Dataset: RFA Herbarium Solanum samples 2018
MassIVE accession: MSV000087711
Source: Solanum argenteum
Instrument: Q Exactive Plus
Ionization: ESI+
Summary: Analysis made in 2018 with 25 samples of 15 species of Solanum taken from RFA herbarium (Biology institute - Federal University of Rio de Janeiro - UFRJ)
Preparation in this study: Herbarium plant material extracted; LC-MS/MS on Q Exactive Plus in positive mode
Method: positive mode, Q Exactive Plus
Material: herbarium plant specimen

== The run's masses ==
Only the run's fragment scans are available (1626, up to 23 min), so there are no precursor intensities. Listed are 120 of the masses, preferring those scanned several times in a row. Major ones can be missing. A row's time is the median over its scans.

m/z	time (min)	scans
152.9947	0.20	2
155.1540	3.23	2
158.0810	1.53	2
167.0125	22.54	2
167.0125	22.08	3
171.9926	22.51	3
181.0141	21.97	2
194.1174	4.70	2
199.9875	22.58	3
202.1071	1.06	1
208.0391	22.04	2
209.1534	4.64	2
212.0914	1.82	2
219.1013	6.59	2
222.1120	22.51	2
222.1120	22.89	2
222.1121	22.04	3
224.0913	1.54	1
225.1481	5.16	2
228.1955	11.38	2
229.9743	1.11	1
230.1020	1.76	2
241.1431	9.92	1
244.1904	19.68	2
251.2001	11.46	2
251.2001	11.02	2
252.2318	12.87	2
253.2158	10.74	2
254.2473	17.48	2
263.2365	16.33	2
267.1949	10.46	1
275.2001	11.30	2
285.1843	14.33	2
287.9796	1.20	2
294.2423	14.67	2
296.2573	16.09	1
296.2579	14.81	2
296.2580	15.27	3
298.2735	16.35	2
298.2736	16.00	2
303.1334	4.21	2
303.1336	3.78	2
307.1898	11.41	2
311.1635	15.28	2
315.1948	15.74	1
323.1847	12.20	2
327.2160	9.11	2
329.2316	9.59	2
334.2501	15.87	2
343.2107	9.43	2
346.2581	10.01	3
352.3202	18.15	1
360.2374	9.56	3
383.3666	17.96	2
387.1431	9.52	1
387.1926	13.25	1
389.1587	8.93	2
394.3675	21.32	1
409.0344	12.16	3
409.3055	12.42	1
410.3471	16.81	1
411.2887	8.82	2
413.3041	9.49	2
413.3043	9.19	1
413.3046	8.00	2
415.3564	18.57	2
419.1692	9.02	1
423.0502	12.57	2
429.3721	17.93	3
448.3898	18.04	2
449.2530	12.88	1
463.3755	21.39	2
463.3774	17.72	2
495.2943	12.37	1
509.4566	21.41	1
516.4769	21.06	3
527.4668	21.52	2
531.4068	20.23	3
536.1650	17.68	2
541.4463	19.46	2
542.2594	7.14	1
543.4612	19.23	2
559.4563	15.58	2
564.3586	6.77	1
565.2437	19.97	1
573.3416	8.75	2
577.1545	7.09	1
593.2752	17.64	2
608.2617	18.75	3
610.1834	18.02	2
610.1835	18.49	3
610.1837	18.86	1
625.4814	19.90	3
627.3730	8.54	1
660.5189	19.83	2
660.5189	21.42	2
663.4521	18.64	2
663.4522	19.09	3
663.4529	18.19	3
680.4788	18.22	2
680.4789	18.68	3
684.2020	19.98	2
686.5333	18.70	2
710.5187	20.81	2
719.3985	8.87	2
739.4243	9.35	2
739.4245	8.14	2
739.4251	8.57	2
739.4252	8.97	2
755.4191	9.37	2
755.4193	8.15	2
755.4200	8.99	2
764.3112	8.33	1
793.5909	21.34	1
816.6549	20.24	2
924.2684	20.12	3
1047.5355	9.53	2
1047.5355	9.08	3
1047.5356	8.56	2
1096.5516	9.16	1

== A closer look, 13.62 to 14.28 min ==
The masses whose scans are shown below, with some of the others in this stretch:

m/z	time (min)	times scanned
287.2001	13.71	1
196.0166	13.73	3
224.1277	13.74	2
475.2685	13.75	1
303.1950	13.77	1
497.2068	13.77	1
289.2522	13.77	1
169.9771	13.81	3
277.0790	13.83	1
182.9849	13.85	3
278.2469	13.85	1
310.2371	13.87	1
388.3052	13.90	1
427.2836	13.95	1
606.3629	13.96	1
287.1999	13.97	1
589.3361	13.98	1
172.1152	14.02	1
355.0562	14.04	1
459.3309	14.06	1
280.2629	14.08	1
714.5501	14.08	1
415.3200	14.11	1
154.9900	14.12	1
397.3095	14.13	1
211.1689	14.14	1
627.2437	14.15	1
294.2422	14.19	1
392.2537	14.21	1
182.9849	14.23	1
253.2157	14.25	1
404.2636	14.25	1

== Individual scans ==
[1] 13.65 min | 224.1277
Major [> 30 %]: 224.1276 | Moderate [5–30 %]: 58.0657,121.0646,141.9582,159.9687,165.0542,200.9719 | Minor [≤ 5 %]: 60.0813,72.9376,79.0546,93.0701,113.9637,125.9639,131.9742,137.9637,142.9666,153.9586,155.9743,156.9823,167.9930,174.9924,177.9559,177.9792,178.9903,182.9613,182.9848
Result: Tentative composition C12H18NO3+.

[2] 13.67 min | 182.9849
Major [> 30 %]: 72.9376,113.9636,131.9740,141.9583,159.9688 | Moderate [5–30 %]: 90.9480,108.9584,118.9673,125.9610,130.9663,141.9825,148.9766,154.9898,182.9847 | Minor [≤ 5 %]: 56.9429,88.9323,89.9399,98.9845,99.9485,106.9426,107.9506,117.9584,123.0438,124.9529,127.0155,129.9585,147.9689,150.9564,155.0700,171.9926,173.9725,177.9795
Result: Reads as inorganic or metal-containing ion.

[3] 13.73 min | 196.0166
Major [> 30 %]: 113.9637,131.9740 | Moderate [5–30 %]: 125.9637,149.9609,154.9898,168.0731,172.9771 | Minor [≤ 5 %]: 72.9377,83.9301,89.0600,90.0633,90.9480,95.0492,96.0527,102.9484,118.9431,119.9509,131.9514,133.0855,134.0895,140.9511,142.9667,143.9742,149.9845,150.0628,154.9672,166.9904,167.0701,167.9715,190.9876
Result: Reads as inorganic or metal-containing ion.

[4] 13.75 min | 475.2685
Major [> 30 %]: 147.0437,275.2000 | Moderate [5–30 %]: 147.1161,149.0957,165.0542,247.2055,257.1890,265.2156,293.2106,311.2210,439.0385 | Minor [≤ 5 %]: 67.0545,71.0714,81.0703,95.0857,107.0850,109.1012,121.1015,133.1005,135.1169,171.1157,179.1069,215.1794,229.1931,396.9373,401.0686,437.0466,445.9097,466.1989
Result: Tentative composition C27H39O7+.
Peak assignments:
  311.2210: C18H31O4+
  293.2106: C18H29O3+
  275.2000: C18H27O2+
  265.2156: C17H29O2+
  257.1890: C18H25O+
  247.2055: C17H27O+
  165.0542: C9H9O3+
  149.0957: C10H13O+
  147.1161: C11H15+
  147.0437: C9H7O2+
  109.1012: C8H13+
  95.0857: C7H11+
  67.0545: C5H7+

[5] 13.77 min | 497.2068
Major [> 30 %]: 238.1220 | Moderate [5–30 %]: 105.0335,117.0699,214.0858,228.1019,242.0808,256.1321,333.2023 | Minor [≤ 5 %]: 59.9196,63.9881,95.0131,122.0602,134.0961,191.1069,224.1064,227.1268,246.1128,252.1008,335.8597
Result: Tentatively O=C(NC(COC(=O)C(Cc1ccccc1)NC(=O)c1ccco1)Cc1ccccc1)c1ccccc1 (C30H28N2O5, [M+H]+). Class: Carboxylic acids and derivatives.
Peak assignments:
  256.1321: C16H18NO2+
  246.1128: C14H16NO3+
  242.0808: C14H12NO3+
  238.1220: C16H16NO+
  228.1019: C14H14NO2+
  214.0858: C13H12NO2+
  117.0699: C9H9+
  105.0335: C7H5O+
Ranked candidates for C30H28N2O5 [M+H]+:
  O=C(NC(COC(=O)C(Cc1ccccc1)NC(=O)c1ccco1)Cc1ccccc1)c1ccccc1: 0.67
  not listed: 0.33

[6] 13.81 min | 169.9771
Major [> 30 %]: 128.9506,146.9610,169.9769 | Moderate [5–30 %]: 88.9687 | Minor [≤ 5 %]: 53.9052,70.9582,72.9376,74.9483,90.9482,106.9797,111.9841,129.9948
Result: Reads as inorganic or metal-containing ion.

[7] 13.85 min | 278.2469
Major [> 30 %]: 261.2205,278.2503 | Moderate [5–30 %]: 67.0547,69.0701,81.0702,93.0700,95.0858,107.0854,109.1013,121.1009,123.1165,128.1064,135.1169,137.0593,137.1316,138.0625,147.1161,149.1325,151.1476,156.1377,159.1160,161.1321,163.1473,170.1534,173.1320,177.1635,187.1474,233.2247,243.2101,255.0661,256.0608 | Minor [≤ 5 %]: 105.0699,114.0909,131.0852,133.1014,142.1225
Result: Precursor loses NH3 to 261.2205, H2O + NH3 to 243.2101. Tentative formulas, best first: C18H32NO+, score 0.80. If right, neutral C18H31NO, [M+H]+. If C18H32NO+: assigned ions: 261.2205 C18H29O+, 243.2101 C18H27+, 177.1635 C13H21+, 170.1534 C10H20NO+, 163.1473 C12H19+, 161.1321 C12H17+, 156.1377 C9H18NO+, 151.1476 C11H19+, 149.1325 C11H17+, 147.1161 C11H15+, 142.1225 C8H16NO+, 137.1316 C10H17+, 135.1169 C10H15+, 133.1014 C10H13+, 131.0852 C10H11+, 128.1064 C7H14NO+, 123.1165 C9H15+, 121.1009 C9H13+, 114.0909 C6H12NO+, 109.1013 C8H13+, 107.0854 C8H11+, 105.0699 C8H9+, 95.0858 C7H11+, 93.0700 C7H9+, 81.0702 C6H9+, 69.0701 C5H9+, 67.0547 C5H7+.

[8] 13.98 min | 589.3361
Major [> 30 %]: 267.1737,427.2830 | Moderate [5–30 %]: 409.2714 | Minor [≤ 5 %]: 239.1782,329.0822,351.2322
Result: C33H49O9+; most likely C33H48O9 as [M+H]+. No structure assigned. Class: Steroids and steroid derivatives.
Peak assignments:
  427.2830: C27H39O4+
  267.1737: C19H23O+

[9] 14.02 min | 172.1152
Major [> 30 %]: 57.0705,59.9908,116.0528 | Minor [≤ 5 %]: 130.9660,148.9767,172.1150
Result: C9H18NS+; most likely C9H17NS as [M+H]+. No structure assigned.
Peak assignments:
  172.1150: precursor
  116.0528: C5H10NS+ loss of C4H8
  59.9908: CH2NS+
  57.0705: C4H9+
Ranked candidates for C9H17NS [M+H]+:
  1-isothiocyanato-2,4,4-trimethylpentane, CC(CN=C=S)CC(C)(C)C: 0.14
  CC(C)CCCCCN=C=S (in silico): 0.07
  1-isothiocyanatooctane, CCCCCCCCN=C=S: 0.05
  not listed: 0.74

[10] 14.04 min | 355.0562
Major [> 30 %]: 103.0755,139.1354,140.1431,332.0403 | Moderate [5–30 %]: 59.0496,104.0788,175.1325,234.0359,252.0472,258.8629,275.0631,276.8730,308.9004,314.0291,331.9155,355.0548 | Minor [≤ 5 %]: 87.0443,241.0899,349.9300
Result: By mass alone: 140.1431 C9H18N+, 103.0755 C5H11O2+.

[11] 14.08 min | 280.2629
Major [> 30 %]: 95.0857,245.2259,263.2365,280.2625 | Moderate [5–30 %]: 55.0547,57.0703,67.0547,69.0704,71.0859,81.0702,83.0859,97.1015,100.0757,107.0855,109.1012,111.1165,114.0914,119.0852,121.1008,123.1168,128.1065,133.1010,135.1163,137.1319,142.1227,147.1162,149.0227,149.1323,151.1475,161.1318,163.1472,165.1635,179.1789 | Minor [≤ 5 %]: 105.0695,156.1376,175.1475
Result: Likely the lipid FA 18:2 amide (C18H33NO, [M+H]+).
Peak assignments:
  280.2625: precursor
  263.2365: C18H31O+ loss of NH3
  245.2259: C18H29+ loss of H2O + NH3
  179.1789: C13H23+
  165.1635: C12H21+
  163.1472: C12H19+
  156.1376: C9H18NO+
  151.1475: C11H19+
  149.1323: C11H17+
  147.1162: C11H15+
  142.1227: C8H16NO+
  137.1319: C10H17+
  135.1163: C10H15+
  133.1010: C10H13+
  128.1065: C7H14NO+
  123.1168: C9H15+
  121.1008: C9H13+
  119.0852: C9H11+
  114.0914: C6H12NO+
  111.1165: C8H15+
  109.1012: C8H13+
  107.0855: C8H11+
  105.0695: C8H9+
  100.0757: C5H10NO+
  97.1015: C7H13+
  95.0857: C7H11+
  83.0859: C6H11+
  81.0702: C6H9+
  71.0859: C5H11+
  69.0704: C5H9+
  67.0547: C5H7+
  57.0703: C4H9+
  55.0547: C4H7+

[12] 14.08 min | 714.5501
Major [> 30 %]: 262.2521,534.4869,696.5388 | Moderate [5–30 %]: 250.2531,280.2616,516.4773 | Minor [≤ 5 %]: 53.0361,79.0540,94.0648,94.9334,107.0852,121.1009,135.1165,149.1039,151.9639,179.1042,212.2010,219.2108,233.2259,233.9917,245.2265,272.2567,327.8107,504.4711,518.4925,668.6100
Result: C40H76NO9+; most likely C40H75NO9 as [M+H]+. No structure assigned. Class: Sphingolipids.
Peak assignments:
  696.5388: C40H74NO8+ loss of H2O
  534.4869: C34H64NO3+
  518.4925: C34H64NO2+
  516.4773: C34H62NO2+
  262.2521: C18H32N+
  250.2531: C17H32N+
  245.2265: C18H29+

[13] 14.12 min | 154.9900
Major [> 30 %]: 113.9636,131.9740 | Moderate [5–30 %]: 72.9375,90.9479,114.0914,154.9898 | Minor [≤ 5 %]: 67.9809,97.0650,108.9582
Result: Reads as inorganic or metal-containing ion.

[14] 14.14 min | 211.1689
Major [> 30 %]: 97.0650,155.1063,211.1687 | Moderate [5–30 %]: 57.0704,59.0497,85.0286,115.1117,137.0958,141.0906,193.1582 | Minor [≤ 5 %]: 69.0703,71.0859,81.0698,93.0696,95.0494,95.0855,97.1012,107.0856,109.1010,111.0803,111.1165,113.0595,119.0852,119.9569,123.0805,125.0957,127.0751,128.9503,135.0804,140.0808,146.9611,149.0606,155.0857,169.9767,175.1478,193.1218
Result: C13H23O2+; most likely C13H22O2 as [M+H]+. No structure assigned. Class: Organooxygen compounds.
Peak assignments:
  211.1687: precursor
  193.1582: C13H21O+ loss of H2O
  155.1063: C9H15O2+ loss of C4H8
  141.0906: C8H13O2+ loss of C5H10
  137.0958: C9H13O+ loss of C4H10O
  123.0805: C8H11O+ loss of C5H12O
  115.1117: C7H15O+ loss of C6H8O
  97.1012: C7H13+
  97.0650: C6H9O+
  85.0286: C4H5O2+
  59.0497: C3H7O+
  57.0704: C4H9+

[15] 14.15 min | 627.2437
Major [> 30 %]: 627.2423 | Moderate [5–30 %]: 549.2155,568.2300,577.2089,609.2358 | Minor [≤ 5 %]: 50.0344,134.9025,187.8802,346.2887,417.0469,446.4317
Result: Tentative composition C34H35N4O8+.

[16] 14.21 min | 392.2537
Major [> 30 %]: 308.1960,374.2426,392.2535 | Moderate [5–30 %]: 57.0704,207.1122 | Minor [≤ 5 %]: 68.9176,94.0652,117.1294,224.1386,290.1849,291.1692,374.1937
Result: C21H34N3O4+; most likely C21H33N3O4 as [M+H]+. No structure assigned.
Peak assignments:
  392.2535: precursor
  374.2426: C21H32N3O3+ loss of H2O
  308.1960: C16H26N3O3+ loss of C5H8O
  224.1386: C11H18N3O2+
  207.1122: C11H15N2O2+
  57.0704: C4H9+
Ranked candidates for C21H33N3O4 [M+H]+:
  CC(C)(C)C(=O)Nc1cc(NC(=O)C(C)(C)C)c(O)c(NC(=O)C(C)(C)C)c1 (in silico): 0.19
  not listed: 0.81

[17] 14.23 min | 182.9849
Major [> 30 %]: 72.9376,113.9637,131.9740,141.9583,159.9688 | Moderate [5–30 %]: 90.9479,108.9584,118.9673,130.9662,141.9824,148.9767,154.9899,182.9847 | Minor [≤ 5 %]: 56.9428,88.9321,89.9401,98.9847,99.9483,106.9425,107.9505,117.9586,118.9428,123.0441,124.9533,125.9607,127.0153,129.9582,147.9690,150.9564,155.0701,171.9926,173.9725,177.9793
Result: Reads as inorganic or metal-containing ion.

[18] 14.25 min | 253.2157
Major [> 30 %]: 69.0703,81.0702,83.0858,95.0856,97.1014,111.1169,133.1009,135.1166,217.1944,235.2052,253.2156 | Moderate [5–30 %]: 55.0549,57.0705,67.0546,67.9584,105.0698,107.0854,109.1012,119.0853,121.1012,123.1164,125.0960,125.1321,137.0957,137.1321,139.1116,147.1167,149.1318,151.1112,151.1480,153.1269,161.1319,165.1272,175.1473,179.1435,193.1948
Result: A weak lead: FA 16:1;O, C16H30O3, [M+H-H2O]+.
Peak assignments:
  253.2156: precursor
  235.2052: C16H27O+ loss of H2O
  217.1944: C16H25+ loss of 2 H2O
  193.1948: C14H25+ loss of C2H4O2
  179.1435: C12H19O+ loss of C4H10O
  175.1473: C13H19+
  165.1272: C11H17O+ loss of C5H12O
  153.1269: C10H17O+
  151.1480: C11H19+
  151.1112: C10H15O+
  149.1318: C11H17+
  139.1116: C9H15O+
  137.1321: C10H17+
  137.0957: C9H13O+
  135.1166: C10H15+
  133.1009: C10H13+
  125.1321: C9H17+
  125.0960: C8H13O+
  123.1164: C9H15+
  121.1012: C9H13+
  119.0853: C9H11+
  111.1169: C8H15+
  109.1012: C8H13+
  107.0854: C8H11+
  105.0698: C8H9+
  97.1014: C7H13+
  95.0856: C7H11+
  83.0858: C6H11+
  81.0702: C6H9+
  69.0703: C5H9+
  67.0546: C5H7+
  57.0705: C4H9+
  55.0549: C4H7+

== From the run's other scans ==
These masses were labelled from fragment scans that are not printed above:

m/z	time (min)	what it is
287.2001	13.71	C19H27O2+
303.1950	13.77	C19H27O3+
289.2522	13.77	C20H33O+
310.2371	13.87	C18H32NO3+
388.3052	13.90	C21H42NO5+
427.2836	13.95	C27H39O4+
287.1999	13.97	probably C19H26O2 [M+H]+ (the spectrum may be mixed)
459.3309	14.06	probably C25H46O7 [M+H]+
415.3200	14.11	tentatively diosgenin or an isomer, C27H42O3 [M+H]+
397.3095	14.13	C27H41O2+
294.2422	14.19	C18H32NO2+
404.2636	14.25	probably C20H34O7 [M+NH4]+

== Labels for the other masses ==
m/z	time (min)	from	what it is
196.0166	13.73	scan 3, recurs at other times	probably an inorganic or metal-containing ion (perhaps background, or a peak's tail)
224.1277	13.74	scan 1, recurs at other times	tentatively C12H18NO3+ (perhaps background, or a peak's tail)
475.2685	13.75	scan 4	tentatively C27H39O7+
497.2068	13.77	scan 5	tentatively O=C(NC(COC(=O)C(Cc1ccccc1)NC(=O)c1ccco1)Cc1ccccc1)c1ccccc1, C30H28N2O5 [M+H]+
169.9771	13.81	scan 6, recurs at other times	probably an inorganic or metal-containing ion (perhaps background, or a peak's tail)
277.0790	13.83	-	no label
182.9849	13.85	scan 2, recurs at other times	probably an inorganic or metal-containing ion (perhaps background, or a peak's tail)
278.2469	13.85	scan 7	no label
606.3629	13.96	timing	probably [M+NH4]+ of the molecule that gives 589.3361 (C33H48O9)
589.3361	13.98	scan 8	probably C33H48O9 [M+H]+
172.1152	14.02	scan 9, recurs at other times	probably C9H17NS [M+H]+ (perhaps background, or a peak's tail)
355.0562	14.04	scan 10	no label
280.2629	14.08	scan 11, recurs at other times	likely FA 18:2 amide, C18H33NO [M+H]+ (perhaps background, or a peak's tail)
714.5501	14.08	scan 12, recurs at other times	probably C40H75NO9 [M+H]+ (perhaps background, or a peak's tail)
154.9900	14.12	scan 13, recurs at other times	probably an inorganic or metal-containing ion (perhaps background, or a peak's tail)
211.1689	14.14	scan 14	probably C13H22O2 [M+H]+
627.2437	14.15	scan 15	tentatively C34H35N4O8+
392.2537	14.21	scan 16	probably C21H33N3O4 [M+H]+
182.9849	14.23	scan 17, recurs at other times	probably an inorganic or metal-containing ion (perhaps background, or a peak's tail)
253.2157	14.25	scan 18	tentatively FA 16:1;O, C16H30O3 [M+H-H2O]+

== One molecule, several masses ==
- At 13.98 min, 2 masses probably come from one molecule, C33H48O9: 589.3361 [M+H]+ and 606.3629 [M+NH4]+.